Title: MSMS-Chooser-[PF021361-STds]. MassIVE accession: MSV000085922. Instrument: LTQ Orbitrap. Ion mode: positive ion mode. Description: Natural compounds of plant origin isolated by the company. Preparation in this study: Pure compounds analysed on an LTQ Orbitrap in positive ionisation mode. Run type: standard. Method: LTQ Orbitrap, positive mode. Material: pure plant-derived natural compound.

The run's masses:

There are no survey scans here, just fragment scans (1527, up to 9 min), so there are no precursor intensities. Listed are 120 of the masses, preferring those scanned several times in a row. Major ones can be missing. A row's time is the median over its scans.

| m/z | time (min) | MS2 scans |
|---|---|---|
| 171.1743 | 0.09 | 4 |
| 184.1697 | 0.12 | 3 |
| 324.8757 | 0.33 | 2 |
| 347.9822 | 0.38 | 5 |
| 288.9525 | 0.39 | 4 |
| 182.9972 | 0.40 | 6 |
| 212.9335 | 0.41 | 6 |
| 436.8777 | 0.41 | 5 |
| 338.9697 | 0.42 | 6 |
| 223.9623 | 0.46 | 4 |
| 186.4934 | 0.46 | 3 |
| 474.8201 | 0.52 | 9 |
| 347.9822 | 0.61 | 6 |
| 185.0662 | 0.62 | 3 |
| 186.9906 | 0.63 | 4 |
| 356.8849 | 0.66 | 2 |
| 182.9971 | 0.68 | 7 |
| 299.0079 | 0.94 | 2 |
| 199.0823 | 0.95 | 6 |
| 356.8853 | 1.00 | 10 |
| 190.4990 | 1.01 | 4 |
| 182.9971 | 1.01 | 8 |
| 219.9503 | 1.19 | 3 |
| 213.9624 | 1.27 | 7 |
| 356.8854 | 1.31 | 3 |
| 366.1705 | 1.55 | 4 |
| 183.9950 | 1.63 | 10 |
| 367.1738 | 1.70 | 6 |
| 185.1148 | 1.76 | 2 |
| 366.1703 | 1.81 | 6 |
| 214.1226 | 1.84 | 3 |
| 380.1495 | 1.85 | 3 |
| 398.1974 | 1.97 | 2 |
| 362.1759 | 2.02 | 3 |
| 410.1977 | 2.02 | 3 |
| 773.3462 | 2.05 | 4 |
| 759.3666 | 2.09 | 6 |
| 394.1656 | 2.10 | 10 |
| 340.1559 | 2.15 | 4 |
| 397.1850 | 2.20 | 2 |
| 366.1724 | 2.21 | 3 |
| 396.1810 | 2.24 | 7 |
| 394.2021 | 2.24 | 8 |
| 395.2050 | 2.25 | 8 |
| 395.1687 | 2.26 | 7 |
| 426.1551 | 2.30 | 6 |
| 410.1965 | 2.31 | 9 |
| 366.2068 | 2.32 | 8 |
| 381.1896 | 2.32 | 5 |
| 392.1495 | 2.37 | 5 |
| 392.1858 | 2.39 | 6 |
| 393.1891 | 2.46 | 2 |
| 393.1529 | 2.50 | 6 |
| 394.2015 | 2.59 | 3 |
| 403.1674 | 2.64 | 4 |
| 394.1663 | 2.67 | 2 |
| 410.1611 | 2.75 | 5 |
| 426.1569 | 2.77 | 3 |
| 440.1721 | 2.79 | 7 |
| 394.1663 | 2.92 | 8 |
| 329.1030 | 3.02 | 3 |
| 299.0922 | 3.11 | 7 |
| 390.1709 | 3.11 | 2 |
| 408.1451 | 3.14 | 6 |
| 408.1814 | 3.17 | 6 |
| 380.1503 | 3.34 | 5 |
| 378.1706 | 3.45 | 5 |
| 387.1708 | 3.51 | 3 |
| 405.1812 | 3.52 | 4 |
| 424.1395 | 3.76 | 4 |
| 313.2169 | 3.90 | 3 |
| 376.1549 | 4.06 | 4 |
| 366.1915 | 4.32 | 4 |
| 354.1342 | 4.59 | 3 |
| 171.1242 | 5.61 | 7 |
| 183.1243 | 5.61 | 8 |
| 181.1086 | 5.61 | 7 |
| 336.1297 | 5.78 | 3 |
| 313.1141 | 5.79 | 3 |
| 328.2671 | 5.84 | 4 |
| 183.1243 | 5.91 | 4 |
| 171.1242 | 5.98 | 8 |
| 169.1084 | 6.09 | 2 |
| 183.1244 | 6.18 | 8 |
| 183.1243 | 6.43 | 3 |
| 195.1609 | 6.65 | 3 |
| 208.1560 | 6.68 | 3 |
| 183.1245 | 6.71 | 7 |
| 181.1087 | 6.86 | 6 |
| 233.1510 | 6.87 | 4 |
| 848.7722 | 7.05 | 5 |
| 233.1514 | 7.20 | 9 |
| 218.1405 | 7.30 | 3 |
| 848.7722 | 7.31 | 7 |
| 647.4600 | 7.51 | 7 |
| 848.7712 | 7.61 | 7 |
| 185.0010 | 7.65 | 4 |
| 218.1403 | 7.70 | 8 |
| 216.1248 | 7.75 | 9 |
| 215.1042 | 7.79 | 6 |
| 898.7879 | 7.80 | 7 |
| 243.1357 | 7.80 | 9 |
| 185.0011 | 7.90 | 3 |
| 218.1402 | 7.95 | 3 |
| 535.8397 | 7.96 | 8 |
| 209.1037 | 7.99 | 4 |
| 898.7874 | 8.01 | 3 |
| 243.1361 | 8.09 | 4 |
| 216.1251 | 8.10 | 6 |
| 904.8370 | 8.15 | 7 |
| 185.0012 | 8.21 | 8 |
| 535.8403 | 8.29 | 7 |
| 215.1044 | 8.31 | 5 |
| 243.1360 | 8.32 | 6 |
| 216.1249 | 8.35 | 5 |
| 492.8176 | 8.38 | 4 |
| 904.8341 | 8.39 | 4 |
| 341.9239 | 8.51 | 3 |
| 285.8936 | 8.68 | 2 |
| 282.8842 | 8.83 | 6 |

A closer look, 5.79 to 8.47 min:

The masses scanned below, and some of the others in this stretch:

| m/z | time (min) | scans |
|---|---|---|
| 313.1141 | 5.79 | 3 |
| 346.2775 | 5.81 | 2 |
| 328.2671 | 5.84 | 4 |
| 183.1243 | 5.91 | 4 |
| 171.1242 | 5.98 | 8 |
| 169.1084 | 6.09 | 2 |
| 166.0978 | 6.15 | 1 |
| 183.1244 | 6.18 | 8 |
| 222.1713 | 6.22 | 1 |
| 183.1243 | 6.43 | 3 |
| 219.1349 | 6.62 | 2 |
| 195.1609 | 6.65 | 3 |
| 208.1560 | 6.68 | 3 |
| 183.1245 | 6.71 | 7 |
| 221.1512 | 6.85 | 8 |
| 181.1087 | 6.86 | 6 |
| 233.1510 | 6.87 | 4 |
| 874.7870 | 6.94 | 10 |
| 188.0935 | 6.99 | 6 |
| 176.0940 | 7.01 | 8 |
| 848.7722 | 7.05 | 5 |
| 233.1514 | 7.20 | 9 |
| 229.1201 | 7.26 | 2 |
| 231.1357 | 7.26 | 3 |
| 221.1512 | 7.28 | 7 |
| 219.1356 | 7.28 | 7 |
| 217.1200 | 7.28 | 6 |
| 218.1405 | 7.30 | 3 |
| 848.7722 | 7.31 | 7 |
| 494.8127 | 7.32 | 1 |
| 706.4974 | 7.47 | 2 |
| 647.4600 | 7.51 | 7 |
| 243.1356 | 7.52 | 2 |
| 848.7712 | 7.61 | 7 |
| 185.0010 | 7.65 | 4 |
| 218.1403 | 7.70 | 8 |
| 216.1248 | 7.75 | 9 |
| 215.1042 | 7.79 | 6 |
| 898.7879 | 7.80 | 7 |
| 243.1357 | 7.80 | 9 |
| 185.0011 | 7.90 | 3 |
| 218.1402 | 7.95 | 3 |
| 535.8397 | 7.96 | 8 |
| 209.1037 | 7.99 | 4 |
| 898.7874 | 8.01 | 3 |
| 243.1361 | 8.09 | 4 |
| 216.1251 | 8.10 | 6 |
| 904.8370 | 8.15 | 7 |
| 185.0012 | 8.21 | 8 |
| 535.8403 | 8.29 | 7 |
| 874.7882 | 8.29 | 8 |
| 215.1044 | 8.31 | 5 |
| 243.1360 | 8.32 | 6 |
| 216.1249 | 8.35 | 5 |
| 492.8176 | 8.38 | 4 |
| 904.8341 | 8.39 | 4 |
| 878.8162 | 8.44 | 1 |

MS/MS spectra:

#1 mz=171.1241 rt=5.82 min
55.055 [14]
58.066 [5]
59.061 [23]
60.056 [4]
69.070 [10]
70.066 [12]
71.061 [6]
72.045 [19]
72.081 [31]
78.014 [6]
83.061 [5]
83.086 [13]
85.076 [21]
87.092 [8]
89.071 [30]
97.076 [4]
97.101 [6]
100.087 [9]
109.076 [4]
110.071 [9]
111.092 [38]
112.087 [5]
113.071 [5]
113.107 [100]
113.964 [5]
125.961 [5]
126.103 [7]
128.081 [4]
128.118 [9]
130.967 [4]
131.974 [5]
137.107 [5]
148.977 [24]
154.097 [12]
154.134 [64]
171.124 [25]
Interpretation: Likely formula C7H14N4O ([M+H]+, ion C7H15N4O+).
Peaks:
  m/z 55.055 C4H7+ loss of C3H8N4O
  m/z 58.066 C3H8N+ loss of C4H7N3O
  m/z 59.061 C2H7N2+ loss of C5H8N2O
  m/z 69.070 C5H9+ loss of C2H6N4O
  m/z 70.066 C4H8N+ loss of C3H7N3O
  m/z 71.061 C3H7N2+ loss of C4H8N2O
  m/z 72.045 C3H6NO+ loss of C4H9N3
  m/z 72.081 C4H10N+ loss of C3H5N3O
  m/z 83.061 C4H7N2+ loss of C3H8N2O
  m/z 85.076 C4H9N2+ loss of C3H6N2O
  m/z 87.092 C4H11N2+ loss of C3H4N2O
  m/z 89.071 C3H9N2O+ loss of C4H6N2
  m/z 97.076 C5H9N2+ loss of C2H6N2O
  m/z 100.087 C4H10N3+ loss of C3H5NO
  m/z 109.076 C6H9N2+ loss of CH6N2O
  m/z 110.071 C5H8N3+ loss of C2H7NO
  m/z 111.092 C6H11N2+ loss of CH4N2O
  m/z 112.087 C5H10N3+ loss of C2H5NO
  m/z 113.071 C5H9N2O+ loss of C2H6N2
  m/z 113.107 C6H13N2+ loss of CH2N2O
  m/z 126.103 C6H12N3+ loss of CH3NO
  m/z 128.081 C5H10N3O+ loss of C2H5N
  m/z 128.118 C6H14N3+ loss of HNCO
  m/z 154.097 C7H12N3O+ loss of NH3
  m/z 171.124 C7H15N4O+ (precursor)

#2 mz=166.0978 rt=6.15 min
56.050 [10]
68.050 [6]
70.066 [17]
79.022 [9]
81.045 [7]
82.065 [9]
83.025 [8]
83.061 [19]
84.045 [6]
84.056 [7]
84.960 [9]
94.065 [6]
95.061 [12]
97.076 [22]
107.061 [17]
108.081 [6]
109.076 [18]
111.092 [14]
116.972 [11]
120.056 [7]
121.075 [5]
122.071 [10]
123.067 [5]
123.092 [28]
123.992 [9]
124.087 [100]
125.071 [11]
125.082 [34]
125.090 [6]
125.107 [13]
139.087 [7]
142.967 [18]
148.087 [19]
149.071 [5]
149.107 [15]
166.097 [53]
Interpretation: Likely formula C8H11N3O ([M+H]+, ion C8H12N3O+).
Peaks:
  m/z 56.050 C3H6N+ loss of C5H6N2O
  m/z 68.050 C4H6N+ loss of C4H6N2O
  m/z 70.066 C4H8N+ loss of C4H4N2O
  m/z 81.045 C4H5N2+ loss of C4H7NO
  m/z 82.065 C5H8N+ loss of C3H4N2O
  m/z 83.025 C3H3N2O+ loss of C5H9N
  m/z 83.061 C4H7N2+ loss of C4H5NO
  m/z 84.045 C4H6NO+ loss of C4H6N2
  m/z 84.056 C3H6N3+ loss of C5H6O
  m/z 94.065 C6H8N+ loss of C2H4N2O
  m/z 95.061 C5H7N2+ loss of C3H5NO
  m/z 97.076 C5H9N2+ loss of C3H3NO
  m/z 107.061 C6H7N2+ loss of C2H5NO
  m/z 108.081 C7H10N+ loss of CH2N2O
  m/z 109.076 C6H9N2+ loss of C2H3NO
  m/z 111.092 C6H11N2+ loss of C2HNO
  m/z 120.056 C6H6N3+ loss of C2H6O
  m/z 121.075 C7H9N2+ loss of CH3NO
  m/z 122.071 C6H8N3+ loss of C2H4O
  m/z 123.092 C7H11N2+ loss of HNCO
  m/z 124.087 C6H10N3+ loss of C2H2O
  m/z 125.071 C6H9N2O+ loss of C2H3N
  m/z 139.087 C7H11N2O+ loss of HCN
  m/z 148.087 C8H10N3+ loss of H2O
  m/z 149.071 C8H9N2O+ loss of NH3
  m/z 166.097 C8H12N3O+ (precursor)

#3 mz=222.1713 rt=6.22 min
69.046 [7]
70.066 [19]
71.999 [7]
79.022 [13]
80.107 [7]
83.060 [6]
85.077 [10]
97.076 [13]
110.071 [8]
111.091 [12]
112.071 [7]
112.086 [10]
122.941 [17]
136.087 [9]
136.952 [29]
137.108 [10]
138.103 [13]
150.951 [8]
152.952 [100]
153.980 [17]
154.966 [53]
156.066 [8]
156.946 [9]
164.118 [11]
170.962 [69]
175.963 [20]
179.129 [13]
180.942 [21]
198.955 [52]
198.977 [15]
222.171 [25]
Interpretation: Likely formula C11H19N5 ([M+H]+, ion C11H20N5+). Much of the strong signal is not assigned to this ion.

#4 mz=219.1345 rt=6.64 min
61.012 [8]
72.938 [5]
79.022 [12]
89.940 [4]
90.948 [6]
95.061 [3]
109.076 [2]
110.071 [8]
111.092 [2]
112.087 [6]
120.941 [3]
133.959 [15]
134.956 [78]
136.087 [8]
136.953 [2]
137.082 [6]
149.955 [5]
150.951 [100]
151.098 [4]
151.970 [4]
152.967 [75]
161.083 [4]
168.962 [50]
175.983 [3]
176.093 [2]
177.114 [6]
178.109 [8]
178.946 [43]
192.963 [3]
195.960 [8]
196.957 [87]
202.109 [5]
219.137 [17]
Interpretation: Tentative composition C10H15N6+. This spectrum alone may not be enough to confirm it. Much of the strong signal is not assigned to this ion.

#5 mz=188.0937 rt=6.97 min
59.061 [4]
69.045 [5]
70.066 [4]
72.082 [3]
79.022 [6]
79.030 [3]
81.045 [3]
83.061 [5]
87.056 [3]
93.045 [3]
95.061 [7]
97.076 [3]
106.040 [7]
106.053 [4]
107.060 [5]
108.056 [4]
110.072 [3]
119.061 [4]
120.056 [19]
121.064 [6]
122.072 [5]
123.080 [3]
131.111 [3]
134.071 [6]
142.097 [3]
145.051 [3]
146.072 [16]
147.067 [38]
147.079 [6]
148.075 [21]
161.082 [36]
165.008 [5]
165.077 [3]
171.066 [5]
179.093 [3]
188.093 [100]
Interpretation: Ion formula C9H10N5+; adduct and structure open.
Peaks:
  m/z 69.045 C3H5N2+ loss of C6H5N3
  m/z 79.030 C4H3N2+ loss of C5H7N3
  m/z 81.045 C4H5N2+ loss of C5H5N3
  m/z 83.061 C4H7N2+ loss of C5H3N3
  m/z 93.045 C5H5N2+ loss of C4H5N3
  m/z 95.061 C5H7N2+ loss of C4H3N3
  m/z 106.040 C5H4N3+ loss of C4H6N2
  m/z 107.060 C6H7N2+ loss of C3H3N3
  m/z 108.056 C5H6N3+ loss of C4H4N2
  m/z 110.072 C5H8N3+ loss of C4H2N2
  m/z 119.061 C7H7N2+ loss of C2H3N3
  m/z 120.056 C6H6N3+ loss of C3H4N2
  m/z 122.072 C6H8N3+ loss of C3H2N2
  m/z 134.071 C7H8N3+ loss of C2H2N2
  m/z 145.051 C7H5N4+ loss of C2H5N
  m/z 146.072 C8H8N3+ loss of CH2N2
  m/z 147.067 C7H7N4+ loss of C2H3N
  m/z 161.082 C8H9N4+ loss of HCN
  m/z 171.066 C9H7N4+ loss of NH3
  m/z 188.093 C9H10N5+ (precursor)

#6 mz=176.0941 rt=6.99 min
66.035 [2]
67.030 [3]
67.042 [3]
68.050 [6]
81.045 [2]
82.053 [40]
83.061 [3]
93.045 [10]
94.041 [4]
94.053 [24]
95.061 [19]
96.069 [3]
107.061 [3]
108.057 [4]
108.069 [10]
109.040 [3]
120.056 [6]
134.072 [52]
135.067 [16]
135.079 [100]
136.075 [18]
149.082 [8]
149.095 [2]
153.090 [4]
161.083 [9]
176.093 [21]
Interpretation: Ion formula C8H10N5+; adduct and structure open.
Peaks:
  m/z 68.050 C4H6N+ loss of C4H4N4
  m/z 93.045 C5H5N2+ loss of C3H5N3
  m/z 95.061 C5H7N2+ loss of C3H3N3
  m/z 108.057 C5H6N3+ loss of C3H4N2
  m/z 120.056 C6H6N3+ loss of C2H4N2
  m/z 134.072 C7H8N3+ loss of CH2N2
  m/z 135.067 C6H7N4+ loss of C2H3N
  m/z 149.082 C7H9N4+ loss of HCN
  m/z 176.093 C8H10N5+ (precursor)

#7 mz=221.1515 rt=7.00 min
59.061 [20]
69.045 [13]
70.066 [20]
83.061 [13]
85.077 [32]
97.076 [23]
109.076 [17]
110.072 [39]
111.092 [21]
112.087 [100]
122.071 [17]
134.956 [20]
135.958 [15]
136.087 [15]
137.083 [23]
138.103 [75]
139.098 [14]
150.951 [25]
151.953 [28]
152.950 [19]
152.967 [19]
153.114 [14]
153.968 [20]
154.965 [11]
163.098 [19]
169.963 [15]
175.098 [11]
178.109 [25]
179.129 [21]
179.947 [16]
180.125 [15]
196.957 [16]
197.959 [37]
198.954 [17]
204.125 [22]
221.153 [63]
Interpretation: Likely formula C10H16N6 ([M+H]+, ion C10H17N6+).
Peaks:
  m/z 59.061 C2H7N2+ loss of C8H10N4
  m/z 69.045 C3H5N2+ loss of C7H12N4
  m/z 70.066 C4H8N+ loss of C6H9N5
  m/z 83.061 C4H7N2+ loss of C6H10N4
  m/z 85.077 C4H9N2+ loss of C6H8N4
  m/z 97.076 C5H9N2+ loss of C5H8N4
  m/z 109.076 C6H9N2+ loss of C4H8N4
  m/z 110.072 C5H8N3+ loss of C5H9N3
  m/z 111.092 C6H11N2+ loss of C4H6N4
  m/z 112.087 C5H10N3+ loss of C5H7N3
  m/z 122.071 C6H8N3+ loss of C4H9N3
  m/z 136.087 C7H10N3+ loss of C3H7N3
  m/z 137.083 C6H9N4+ loss of C4H8N2
  m/z 138.103 C7H12N3+ loss of C3H5N3
  m/z 139.098 C6H11N4+ loss of C4H6N2
  m/z 153.114 C7H13N4+ loss of C3H4N2
  m/z 163.098 C8H11N4+ loss of C2H6N2
  m/z 175.098 C9H11N4+ loss of CH6N2
  m/z 178.109 C8H12N5+ loss of C2H5N
  m/z 179.129 C9H15N4+ loss of CH2N2
  m/z 180.125 C8H14N5+ loss of C2H3N
  m/z 204.125 C10H14N5+ loss of NH3
  m/z 221.153 C10H17N6+ (precursor)

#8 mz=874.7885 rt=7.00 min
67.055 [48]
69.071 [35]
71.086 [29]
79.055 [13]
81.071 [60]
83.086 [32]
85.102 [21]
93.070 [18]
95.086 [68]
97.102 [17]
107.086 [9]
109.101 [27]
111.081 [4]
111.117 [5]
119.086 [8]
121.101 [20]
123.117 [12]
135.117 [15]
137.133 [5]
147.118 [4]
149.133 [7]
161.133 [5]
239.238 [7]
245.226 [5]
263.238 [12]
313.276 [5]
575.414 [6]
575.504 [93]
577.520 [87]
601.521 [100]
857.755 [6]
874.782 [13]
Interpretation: Level 3: TG 52:3 | C55H100O6 | [M+NH4]+.
Peaks:
  m/z 67.055 C5H7+
  m/z 69.071 C5H9+
  m/z 71.086 C5H11+
  m/z 79.055 C6H7+
  m/z 81.071 C6H9+
  m/z 83.086 C6H11+
  m/z 85.102 C6H13+
  m/z 93.070 C7H9+
  m/z 95.086 C7H11+
  m/z 97.102 C7H13+
  m/z 107.086 C8H11+
  m/z 109.101 C8H13+
  m/z 111.117 C8H15+
  m/z 119.086 C9H11+
  m/z 121.101 C9H13+
  m/z 123.117 C9H15+
  m/z 135.117 C10H15+
  m/z 137.133 C10H17+
  m/z 147.118 C11H15+
  m/z 149.133 C11H17+
  m/z 161.133 C12H17+
  m/z 239.238 C16H31O+
  m/z 245.226 C18H29+
  m/z 263.238 C18H31O+
  m/z 313.276 C19H37O3+
  m/z 575.504 C37H67O4+
  m/z 577.520 C37H69O4+
  m/z 601.521 C39H69O4+
  m/z 857.755 C55H101O6+ loss of NH3
  m/z 874.782 C55H104NO6+ (precursor)

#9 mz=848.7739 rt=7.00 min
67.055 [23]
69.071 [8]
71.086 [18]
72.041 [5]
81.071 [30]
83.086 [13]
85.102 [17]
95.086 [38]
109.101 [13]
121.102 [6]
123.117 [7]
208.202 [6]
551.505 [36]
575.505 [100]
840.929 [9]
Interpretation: [M+NH4]+ of TG 50:2, C53H98O6 (rule-based lipid annotation). Sum composition; the individual chains are not resolved.
Peaks:
  m/z 67.055 C5H7+
  m/z 69.071 C5H9+
  m/z 71.086 C5H11+
  m/z 81.071 C6H9+
  m/z 83.086 C6H11+
  m/z 85.102 C6H13+
  m/z 95.086 C7H11+
  m/z 109.101 C8H13+
  m/z 121.102 C9H13+
  m/z 123.117 C9H15+
  m/z 551.505 C35H67O4+
  m/z 575.505 C37H67O4+

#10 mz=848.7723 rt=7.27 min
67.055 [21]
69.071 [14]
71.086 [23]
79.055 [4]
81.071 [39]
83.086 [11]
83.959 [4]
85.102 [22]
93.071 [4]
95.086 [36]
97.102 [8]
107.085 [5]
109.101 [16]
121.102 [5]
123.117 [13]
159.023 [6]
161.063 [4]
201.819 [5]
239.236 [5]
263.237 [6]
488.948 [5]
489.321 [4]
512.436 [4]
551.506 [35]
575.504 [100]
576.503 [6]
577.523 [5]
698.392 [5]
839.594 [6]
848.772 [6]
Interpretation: [M+NH4]+ of TG 50:2, C53H98O6 (rule-based lipid annotation).
Peaks:
  m/z 67.055 C5H7+
  m/z 69.071 C5H9+
  m/z 71.086 C5H11+
  m/z 79.055 C6H7+
  m/z 81.071 C6H9+
  m/z 83.086 C6H11+
  m/z 85.102 C6H13+
  m/z 93.071 C7H9+
  m/z 95.086 C7H11+
  m/z 97.102 C7H13+
  m/z 107.085 C8H11+
  m/z 109.101 C8H13+
  m/z 121.102 C9H13+
  m/z 123.117 C9H15+
  m/z 239.236 C16H31O+
  m/z 263.237 C18H31O+
  m/z 512.436 C30H58NO5+
  m/z 551.506 C35H67O4+
  m/z 575.504 C37H67O4+
  m/z 576.503 C36H66NO4+
  m/z 577.523 C37H69O4+
  m/z 848.772 C53H102NO6+ (precursor)

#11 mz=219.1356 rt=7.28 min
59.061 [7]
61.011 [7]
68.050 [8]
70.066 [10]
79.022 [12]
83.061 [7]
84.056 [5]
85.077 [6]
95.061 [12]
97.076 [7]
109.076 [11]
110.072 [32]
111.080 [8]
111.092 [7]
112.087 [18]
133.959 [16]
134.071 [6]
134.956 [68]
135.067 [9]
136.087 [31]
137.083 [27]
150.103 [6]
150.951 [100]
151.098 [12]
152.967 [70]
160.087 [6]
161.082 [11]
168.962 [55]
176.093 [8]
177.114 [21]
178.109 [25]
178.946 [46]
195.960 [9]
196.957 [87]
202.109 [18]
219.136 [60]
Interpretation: Tentative composition C10H15N6+. A better scan would help confirm this. Much of the strong signal is not assigned to this ion.

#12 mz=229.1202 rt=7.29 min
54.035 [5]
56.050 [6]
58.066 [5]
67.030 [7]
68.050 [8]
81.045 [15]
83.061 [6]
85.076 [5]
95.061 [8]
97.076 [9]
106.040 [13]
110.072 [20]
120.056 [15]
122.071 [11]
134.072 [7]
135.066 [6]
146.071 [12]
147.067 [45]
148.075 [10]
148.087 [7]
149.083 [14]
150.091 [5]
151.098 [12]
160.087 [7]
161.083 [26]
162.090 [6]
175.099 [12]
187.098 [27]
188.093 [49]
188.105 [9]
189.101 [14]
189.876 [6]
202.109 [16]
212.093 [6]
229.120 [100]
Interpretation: Tentative composition C11H13N6+.
Peaks:
  m/z 54.035 C3H4N+ loss of C8H9N5
  m/z 56.050 C3H6N+ loss of C8H7N5
  m/z 58.066 C3H8N+ loss of C8H5N5
  m/z 67.030 C3H3N2+ loss of C8H10N4
  m/z 68.050 C4H6N+ loss of C7H7N5
  m/z 81.045 C4H5N2+ loss of C7H8N4
  m/z 83.061 C4H7N2+ loss of C7H6N4
  m/z 85.076 C4H9N2+ loss of C7H4N4
  m/z 95.061 C5H7N2+ loss of C6H6N4
  m/z 97.076 C5H9N2+ loss of C6H4N4
  m/z 106.040 C5H4N3+ loss of C6H9N3
  m/z 110.072 C5H8N3+ loss of C6H5N3
  m/z 120.056 C6H6N3+ loss of C5H7N3
  m/z 122.071 C6H8N3+ loss of C5H5N3
  m/z 134.072 C7H8N3+ loss of C4H5N3
  m/z 135.066 C6H7N4+ loss of C5H6N2
  m/z 146.071 C8H8N3+ loss of C3H5N3
  m/z 147.067 C7H7N4+ loss of C4H6N2
  m/z 148.087 C8H10N3+ loss of C3H3N3
  m/z 149.083 C7H9N4+ loss of C4H4N2
  m/z 151.098 C7H11N4+ loss of C4H2N2
  m/z 160.087 C9H10N3+ loss of C2H3N3
  m/z 161.083 C8H9N4+ loss of C3H4N2
  m/z 175.099 C9H11N4+ loss of C2H2N2
  m/z 187.098 C10H11N4+ loss of CH2N2
  m/z 188.093 C9H10N5+ loss of C2H3N
  m/z 202.109 C10H12N5+ loss of HCN
  m/z 212.093 C11H10N5+ loss of NH3
  m/z 229.120 C11H13N6+ (precursor)

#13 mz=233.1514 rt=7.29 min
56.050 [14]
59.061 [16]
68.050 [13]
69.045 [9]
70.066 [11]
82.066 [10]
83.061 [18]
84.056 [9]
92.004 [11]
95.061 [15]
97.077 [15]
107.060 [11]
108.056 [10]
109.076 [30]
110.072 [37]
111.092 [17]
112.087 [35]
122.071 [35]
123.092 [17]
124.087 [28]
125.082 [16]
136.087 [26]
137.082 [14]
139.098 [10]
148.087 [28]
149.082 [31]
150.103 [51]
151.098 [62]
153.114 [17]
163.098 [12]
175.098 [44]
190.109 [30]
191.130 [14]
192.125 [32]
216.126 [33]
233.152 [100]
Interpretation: Tentative composition C11H17N6+. This ion alone may not settle the call.
Peaks:
  m/z 56.050 C3H6N+ loss of C8H11N5
  m/z 59.061 C2H7N2+ loss of C9H10N4
  m/z 68.050 C4H6N+ loss of C7H11N5
  m/z 69.045 C3H5N2+ loss of C8H12N4
  m/z 70.066 C4H8N+ loss of C7H9N5
  m/z 82.066 C5H8N+ loss of C6H9N5
  m/z 83.061 C4H7N2+ loss of C7H10N4
  m/z 84.056 C3H6N3+ loss of C8H11N3
  m/z 95.061 C5H7N2+ loss of C6H10N4
  m/z 97.077 C5H9N2+ loss of C6H8N4
  m/z 107.060 C6H7N2+ loss of C5H10N4
  m/z 108.056 C5H6N3+ loss of C6H11N3
  m/z 109.076 C6H9N2+ loss of C5H8N4
  m/z 110.072 C5H8N3+ loss of C6H9N3
  m/z 111.092 C6H11N2+ loss of C5H6N4
  m/z 112.087 C5H10N3+ loss of C6H7N3
  m/z 122.071 C6H8N3+ loss of C5H9N3
  m/z 123.092 C7H11N2+ loss of C4H6N4
  m/z 124.087 C6H10N3+ loss of C5H7N3
  m/z 125.082 C5H9N4+ loss of C6H8N2
  m/z 136.087 C7H10N3+ loss of C4H7N3
  m/z 137.082 C6H9N4+ loss of C5H8N2
  m/z 139.098 C6H11N4+ loss of C5H6N2
  m/z 148.087 C8H10N3+ loss of C3H7N3
  m/z 149.082 C7H9N4+ loss of C4H8N2
  m/z 150.103 C8H12N3+ loss of C3H5N3
  m/z 151.098 C7H11N4+ loss of C4H6N2
  m/z 153.114 C7H13N4+ loss of C4H4N2
  m/z 163.098 C8H11N4+ loss of C3H6N2
  m/z 175.098 C9H11N4+ loss of C2H6N2
  m/z 190.109 C9H12N5+ loss of C2H5N
  m/z 191.130 C10H15N4+ loss of CH2N2
  m/z 192.125 C9H14N5+ loss of C2H3N
  m/z 216.126 C11H14N5+ loss of NH3
  m/z 233.152 C11H17N6+ (precursor)

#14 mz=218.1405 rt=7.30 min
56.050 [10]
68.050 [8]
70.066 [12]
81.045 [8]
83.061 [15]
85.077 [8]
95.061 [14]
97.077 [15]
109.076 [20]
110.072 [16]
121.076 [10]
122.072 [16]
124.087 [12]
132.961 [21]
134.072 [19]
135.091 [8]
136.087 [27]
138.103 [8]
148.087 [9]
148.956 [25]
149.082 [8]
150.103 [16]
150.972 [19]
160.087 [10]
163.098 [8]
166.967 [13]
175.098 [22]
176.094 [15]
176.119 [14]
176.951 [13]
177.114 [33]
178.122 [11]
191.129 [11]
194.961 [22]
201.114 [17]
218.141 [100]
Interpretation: Tentative composition C11H16N5+.
Peaks:
  m/z 56.050 C3H6N+ loss of C8H10N4
  m/z 68.050 C4H6N+ loss of C7H10N4
  m/z 70.066 C4H8N+ loss of C7H8N4
  m/z 81.045 C4H5N2+ loss of C7H11N3
  m/z 83.061 C4H7N2+ loss of C7H9N3
  m/z 85.077 C4H9N2+ loss of C7H7N3
  m/z 95.061 C5H7N2+ loss of C6H9N3
  m/z 97.077 C5H9N2+ loss of C6H7N3
  m/z 109.076 C6H9N2+ loss of C5H7N3
  m/z 110.072 C5H8N3+ loss of C6H8N2
  m/z 121.076 C7H9N2+ loss of C4H7N3
  m/z 122.072 C6H8N3+ loss of C5H8N2
  m/z 124.087 C6H10N3+ loss of C5H6N2
  m/z 134.072 C7H8N3+ loss of C4H8N2
  m/z 135.091 C8H11N2+ loss of C3H5N3
  m/z 136.087 C7H10N3+ loss of C4H6N2
  m/z 138.103 C7H12N3+ loss of C4H4N2
  m/z 148.087 C8H10N3+ loss of C3H6N2
  m/z 149.082 C7H9N4+ loss of C4H7N
  m/z 150.103 C8H12N3+ loss of C3H4N2
  m/z 160.087 C9H10N3+ loss of C2H6N2
  m/z 163.098 C8H11N4+ loss of C3H5N
  m/z 175.098 C9H11N4+ loss of C2H5N
  m/z 176.094 C8H10N5+ loss of C3H6
  m/z 176.119 C10H14N3+ loss of CH2N2
  m/z 191.129 C10H15N4+ loss of HCN
  m/z 201.114 C11H13N4+ loss of NH3
  m/z 218.141 C11H16N5+ (precursor)

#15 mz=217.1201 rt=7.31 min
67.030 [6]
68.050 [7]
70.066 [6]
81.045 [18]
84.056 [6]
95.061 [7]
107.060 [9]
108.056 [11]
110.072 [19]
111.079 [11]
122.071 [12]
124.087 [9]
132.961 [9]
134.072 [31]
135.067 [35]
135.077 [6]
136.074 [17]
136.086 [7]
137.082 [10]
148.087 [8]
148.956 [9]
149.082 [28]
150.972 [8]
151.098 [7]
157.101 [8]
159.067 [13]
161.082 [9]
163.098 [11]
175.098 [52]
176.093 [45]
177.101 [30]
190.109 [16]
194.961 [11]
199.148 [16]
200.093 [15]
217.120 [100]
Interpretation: Tentative composition C10H13N6+.
Peaks:
  m/z 67.030 C3H3N2+ loss of C7H10N4
  m/z 68.050 C4H6N+ loss of C6H7N5
  m/z 70.066 C4H8N+ loss of C6H5N5
  m/z 81.045 C4H5N2+ loss of C6H8N4
  m/z 84.056 C3H6N3+ loss of C7H7N3
  m/z 95.061 C5H7N2+ loss of C5H6N4
  m/z 107.060 C6H7N2+ loss of C4H6N4
  m/z 108.056 C5H6N3+ loss of C5H7N3
  m/z 110.072 C5H8N3+ loss of C5H5N3
  m/z 122.071 C6H8N3+ loss of C4H5N3
  m/z 124.087 C6H10N3+ loss of C4H3N3
  m/z 134.072 C7H8N3+ loss of C3H5N3
  m/z 135.067 C6H7N4+ loss of C4H6N2
  m/z 136.086 C7H10N3+ loss of C3H3N3
  m/z 137.082 C6H9N4+ loss of C4H4N2
  m/z 148.087 C8H10N3+ loss of C2H3N3
  m/z 149.082 C7H9N4+ loss of C3H4N2
  m/z 151.098 C7H11N4+ loss of C3H2N2
  m/z 159.067 C8H7N4+ loss of C2H6N2
  m/z 161.082 C8H9N4+ loss of C2H4N2
  m/z 163.098 C8H11N4+ loss of C2H2N2
  m/z 175.098 C9H11N4+ loss of CH2N2
  m/z 176.093 C8H10N5+ loss of C2H3N
  m/z 190.109 C9H12N5+ loss of HCN
  m/z 200.093 C10H10N5+ loss of NH3
  m/z 217.120 C10H13N6+ (precursor)

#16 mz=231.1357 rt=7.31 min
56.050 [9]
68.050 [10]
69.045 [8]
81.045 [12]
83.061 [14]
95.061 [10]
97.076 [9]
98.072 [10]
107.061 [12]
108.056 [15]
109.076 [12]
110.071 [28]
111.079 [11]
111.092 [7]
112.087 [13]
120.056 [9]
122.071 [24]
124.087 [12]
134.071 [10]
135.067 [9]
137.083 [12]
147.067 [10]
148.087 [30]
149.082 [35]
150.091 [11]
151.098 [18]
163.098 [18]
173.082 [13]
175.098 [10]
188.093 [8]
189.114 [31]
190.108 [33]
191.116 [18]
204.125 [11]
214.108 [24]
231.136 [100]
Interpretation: Precursor loses NH3 to 214.108, HCN to 204.125. Candidate ion formulas, none certain: C10H19N2O4+ 0.74; C11H15N6+ 0.24. The first would be C10H18N2O4 as [M+H]+. If C10H19N2O4+: assigned ions: 214.108 C10H16NO4+, 204.125 C9H18NO4+, 190.108 C8H16NO4+, 189.114 C9H17O4+, 188.093 C8H14NO4+, 175.098 C8H15O4+, 173.082 C8H13O4+, 163.098 C7H15O4+, 151.098 C6H15O4+, 150.091 C9H12NO+, 149.082 C6H13O4+, 147.067 C6H11O4+, 137.083 C5H13O4+, 135.067 C5H11O4+, 111.092 C6H11N2+, 111.079 C7H11O+, 109.076 C6H9N2+, 107.061 C6H7N2+, 97.076 C5H9N2+, 95.061 C5H7N2+, 83.061 C4H7N2+, 81.045 C4H5N2+, 69.045 C3H5N2+, 68.050 C4H6N+, 56.050 C3H6N+. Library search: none.

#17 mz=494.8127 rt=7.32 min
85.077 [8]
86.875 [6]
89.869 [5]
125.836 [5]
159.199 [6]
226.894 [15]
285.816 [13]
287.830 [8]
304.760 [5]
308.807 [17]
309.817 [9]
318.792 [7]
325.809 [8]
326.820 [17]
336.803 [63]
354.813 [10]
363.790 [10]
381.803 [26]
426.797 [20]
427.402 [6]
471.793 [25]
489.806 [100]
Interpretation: Likely inorganic or metal-containing ion.

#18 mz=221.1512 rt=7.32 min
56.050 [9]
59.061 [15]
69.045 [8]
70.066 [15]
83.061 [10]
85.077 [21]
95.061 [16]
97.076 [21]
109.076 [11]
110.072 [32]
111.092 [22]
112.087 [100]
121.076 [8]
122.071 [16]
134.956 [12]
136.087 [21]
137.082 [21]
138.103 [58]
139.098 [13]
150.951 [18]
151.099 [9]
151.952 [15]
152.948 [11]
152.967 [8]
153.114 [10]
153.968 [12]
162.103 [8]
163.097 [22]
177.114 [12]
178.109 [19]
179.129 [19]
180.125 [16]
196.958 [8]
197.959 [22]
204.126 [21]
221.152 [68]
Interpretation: Likely formula C10H16N6 ([M+H]+, ion C10H17N6+).
Peaks:
  m/z 56.050 C3H6N+ loss of C7H11N5
  m/z 59.061 C2H7N2+ loss of C8H10N4
  m/z 69.045 C3H5N2+ loss of C7H12N4
  m/z 70.066 C4H8N+ loss of C6H9N5
  m/z 83.061 C4H7N2+ loss of C6H10N4
  m/z 85.077 C4H9N2+ loss of C6H8N4
  m/z 95.061 C5H7N2+ loss of C5H10N4
  m/z 97.076 C5H9N2+ loss of C5H8N4
  m/z 109.076 C6H9N2+ loss of C4H8N4
  m/z 110.072 C5H8N3+ loss of C5H9N3
  m/z 111.092 C6H11N2+ loss of C4H6N4
  m/z 112.087 C5H10N3+ loss of C5H7N3
  m/z 121.076 C7H9N2+ loss of C3H8N4
  m/z 122.071 C6H8N3+ loss of C4H9N3
  m/z 136.087 C7H10N3+ loss of C3H7N3
  m/z 137.082 C6H9N4+ loss of C4H8N2
  m/z 138.103 C7H12N3+ loss of C3H5N3
  m/z 139.098 C6H11N4+ loss of C4H6N2
  m/z 151.099 C7H11N4+ loss of C3H6N2
  m/z 153.114 C7H13N4+ loss of C3H4N2
  m/z 162.103 C9H12N3+ loss of CH5N3
  m/z 163.097 C8H11N4+ loss of C2H6N2
  m/z 178.109 C8H12N5+ loss of C2H5N
  m/z 179.129 C9H15N4+ loss of CH2N2
  m/z 180.125 C8H14N5+ loss of C2H3N
  m/z 204.126 C10H14N5+ loss of NH3
  m/z 221.152 C10H17N6+ (precursor)

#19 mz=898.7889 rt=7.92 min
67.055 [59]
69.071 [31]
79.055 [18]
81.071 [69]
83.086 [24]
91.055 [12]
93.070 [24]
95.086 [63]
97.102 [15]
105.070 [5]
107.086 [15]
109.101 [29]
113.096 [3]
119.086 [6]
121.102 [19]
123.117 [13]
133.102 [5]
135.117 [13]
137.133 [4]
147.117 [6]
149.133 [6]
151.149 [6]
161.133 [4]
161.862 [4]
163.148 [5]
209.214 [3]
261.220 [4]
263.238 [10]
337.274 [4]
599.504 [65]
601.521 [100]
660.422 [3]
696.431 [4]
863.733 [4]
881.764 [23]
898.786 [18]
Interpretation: triacylglycerol; TG 54:5; C57H100O6; [M+NH4]+.
Peaks:
  m/z 67.055 C5H7+
  m/z 69.071 C5H9+
  m/z 79.055 C6H7+
  m/z 81.071 C6H9+
  m/z 83.086 C6H11+
  m/z 91.055 C7H7+
  m/z 93.070 C7H9+
  m/z 95.086 C7H11+
  m/z 97.102 C7H13+
  m/z 105.070 C8H9+
  m/z 107.086 C8H11+
  m/z 109.101 C8H13+
  m/z 119.086 C9H11+
  m/z 121.102 C9H13+
  m/z 123.117 C9H15+
  m/z 133.102 C10H13+
  m/z 135.117 C10H15+
  m/z 147.117 C11H15+
  m/z 149.133 C11H17+
  m/z 151.149 C11H19+
  m/z 163.148 C12H19+
  m/z 261.220 C18H29O+
  m/z 263.238 C18H31O+
  m/z 599.504 C39H67O4+
  m/z 601.521 C39H69O4+
  m/z 881.764 C57H101O6+ loss of NH3
  m/z 898.786 C57H104NO6+ (precursor)

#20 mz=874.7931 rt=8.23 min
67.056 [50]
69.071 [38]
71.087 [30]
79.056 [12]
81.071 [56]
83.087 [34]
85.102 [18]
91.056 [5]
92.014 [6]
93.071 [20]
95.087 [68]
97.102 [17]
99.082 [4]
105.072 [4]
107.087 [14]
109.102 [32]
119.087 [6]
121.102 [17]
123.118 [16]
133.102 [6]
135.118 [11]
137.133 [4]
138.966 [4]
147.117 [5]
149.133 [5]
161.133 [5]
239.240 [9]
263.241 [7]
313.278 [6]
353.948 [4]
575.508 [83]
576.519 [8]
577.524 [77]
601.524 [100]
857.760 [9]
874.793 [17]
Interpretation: Likely formula C55H100O6 ([M+NH4]+, ion C55H104NO6+).
Peaks:
  m/z 67.056 C5H7+
  m/z 69.071 C5H9+
  m/z 71.087 C5H11+
  m/z 79.056 C6H7+
  m/z 81.071 C6H9+
  m/z 83.087 C6H11+
  m/z 85.102 C6H13+
  m/z 91.056 C7H7+
  m/z 93.071 C7H9+
  m/z 95.087 C7H11+
  m/z 97.102 C7H13+
  m/z 107.087 C8H11+
  m/z 109.102 C8H13+
  m/z 119.087 C9H11+
  m/z 121.102 C9H13+
  m/z 123.118 C9H15+
  m/z 133.102 C10H13+
  m/z 135.118 C10H15+
  m/z 137.133 C10H17+
  m/z 147.117 C11H15+
  m/z 149.133 C11H17+
  m/z 161.133 C12H17+
  m/z 575.508 C37H67O4+
  m/z 576.519 C33H70NO6+
  m/z 577.524 C37H69O4+
  m/z 601.524 C39H69O4+
  m/z 857.760 C55H101O6+ loss of NH3
  m/z 874.793 C55H104NO6+ (precursor)

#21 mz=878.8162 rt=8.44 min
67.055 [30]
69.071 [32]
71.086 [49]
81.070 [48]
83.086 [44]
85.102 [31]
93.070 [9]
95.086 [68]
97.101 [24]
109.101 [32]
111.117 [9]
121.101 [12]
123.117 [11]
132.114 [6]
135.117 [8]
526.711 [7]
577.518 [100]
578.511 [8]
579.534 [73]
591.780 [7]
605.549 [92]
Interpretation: [M+NH4]+ of TG 52:1, C55H104O6 (rule-based lipid annotation).
Peaks:
  m/z 67.055 C5H7+
  m/z 69.071 C5H9+
  m/z 71.086 C5H11+
  m/z 81.070 C6H9+
  m/z 83.086 C6H11+
  m/z 85.102 C6H13+
  m/z 93.070 C7H9+
  m/z 95.086 C7H11+
  m/z 97.101 C7H13+
  m/z 109.101 C8H13+
  m/z 111.117 C8H15+
  m/z 121.101 C9H13+
  m/z 123.117 C9H15+
  m/z 135.117 C10H15+
  m/z 577.518 C37H69O4+
  m/z 578.511 C36H68NO4+
  m/z 579.534 C37H71O4+
  m/z 605.549 C39H73O4+

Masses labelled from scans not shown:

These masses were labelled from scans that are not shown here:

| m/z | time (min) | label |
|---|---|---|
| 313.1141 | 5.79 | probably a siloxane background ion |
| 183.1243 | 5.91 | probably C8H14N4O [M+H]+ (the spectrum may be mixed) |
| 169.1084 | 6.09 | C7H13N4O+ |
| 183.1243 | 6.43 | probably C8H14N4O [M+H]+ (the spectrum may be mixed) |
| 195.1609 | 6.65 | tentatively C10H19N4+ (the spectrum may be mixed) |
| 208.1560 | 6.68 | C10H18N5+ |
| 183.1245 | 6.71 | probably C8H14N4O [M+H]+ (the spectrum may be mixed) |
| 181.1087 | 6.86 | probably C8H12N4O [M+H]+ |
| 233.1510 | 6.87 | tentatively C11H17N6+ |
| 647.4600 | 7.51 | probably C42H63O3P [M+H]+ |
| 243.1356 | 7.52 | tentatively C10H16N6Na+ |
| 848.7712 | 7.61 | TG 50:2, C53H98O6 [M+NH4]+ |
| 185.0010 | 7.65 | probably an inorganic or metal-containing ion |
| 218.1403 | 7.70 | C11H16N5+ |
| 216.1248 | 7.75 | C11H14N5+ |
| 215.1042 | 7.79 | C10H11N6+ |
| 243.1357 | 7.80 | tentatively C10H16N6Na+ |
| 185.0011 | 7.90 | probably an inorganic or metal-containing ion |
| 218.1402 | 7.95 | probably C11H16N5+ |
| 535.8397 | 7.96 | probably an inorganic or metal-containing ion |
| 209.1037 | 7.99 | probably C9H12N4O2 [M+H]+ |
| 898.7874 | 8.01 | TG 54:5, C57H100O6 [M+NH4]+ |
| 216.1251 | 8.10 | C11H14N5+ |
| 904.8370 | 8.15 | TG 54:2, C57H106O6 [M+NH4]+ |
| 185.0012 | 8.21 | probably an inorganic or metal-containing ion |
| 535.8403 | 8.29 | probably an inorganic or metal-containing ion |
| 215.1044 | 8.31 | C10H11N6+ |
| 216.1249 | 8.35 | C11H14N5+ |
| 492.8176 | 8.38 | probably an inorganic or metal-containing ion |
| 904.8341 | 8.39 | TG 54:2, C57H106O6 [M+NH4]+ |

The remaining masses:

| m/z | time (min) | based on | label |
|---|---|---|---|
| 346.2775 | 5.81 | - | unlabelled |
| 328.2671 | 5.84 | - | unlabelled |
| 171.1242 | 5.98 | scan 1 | probably C7H14N4O [M+H]+ |
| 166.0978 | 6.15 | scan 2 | probably C8H11N3O [M+H]+ |
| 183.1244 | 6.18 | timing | probably [M+NH4]+ of the molecule that gives 166.0978 (C8H11N3O) |
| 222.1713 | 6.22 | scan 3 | probably C11H19N5 [M+H]+ (the spectrum may be mixed) |
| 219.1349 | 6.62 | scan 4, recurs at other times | tentatively C10H15N6+ (the spectrum may be mixed) (perhaps background, or a peak's tail) |
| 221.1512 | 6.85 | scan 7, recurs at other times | probably C10H16N6 [M+H]+ (perhaps background, or a peak's tail) |
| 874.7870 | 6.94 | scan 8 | TG 52:3, C55H100O6 [M+NH4]+ |
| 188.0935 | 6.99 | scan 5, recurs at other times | C9H10N5+ (perhaps background, or a peak's tail) |
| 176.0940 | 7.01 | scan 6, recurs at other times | C8H10N5+ (perhaps background, or a peak's tail) |
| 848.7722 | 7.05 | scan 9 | TG 50:2, C53H98O6 [M+NH4]+ |
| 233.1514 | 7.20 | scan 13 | tentatively C11H17N6+ |
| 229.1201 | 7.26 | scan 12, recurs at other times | tentatively C11H13N6+ (perhaps background, or a peak's tail) |
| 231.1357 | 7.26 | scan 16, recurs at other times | unlabelled (perhaps background, or a peak's tail) |
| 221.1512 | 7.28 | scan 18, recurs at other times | probably C10H16N6 [M+H]+ (perhaps background, or a peak's tail) |
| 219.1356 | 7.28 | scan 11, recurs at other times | tentatively C10H15N6+ (the spectrum may be mixed) (perhaps background, or a peak's tail) |
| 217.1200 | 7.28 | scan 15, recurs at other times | tentatively C10H13N6+ (perhaps background, or a peak's tail) |
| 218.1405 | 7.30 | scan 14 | tentatively C11H16N5+ |
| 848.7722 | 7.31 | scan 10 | TG 50:2, C53H98O6 [M+NH4]+ |
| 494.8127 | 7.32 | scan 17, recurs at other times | probably an inorganic or metal-containing ion (perhaps background, or a peak's tail) |
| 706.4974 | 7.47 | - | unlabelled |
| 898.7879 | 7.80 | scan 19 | TG 54:5, C57H100O6 [M+NH4]+ |
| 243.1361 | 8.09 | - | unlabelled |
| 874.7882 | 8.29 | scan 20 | probably C55H100O6 [M+NH4]+ |
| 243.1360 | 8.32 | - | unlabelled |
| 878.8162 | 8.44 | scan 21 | TG 52:1, C55H104O6 [M+NH4]+ |

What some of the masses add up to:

- At 6.15 min, 2 masses probably come from one molecule, C8H11N3O: 166.0978 [M+H]+ and 183.1244 [M+NH4]+.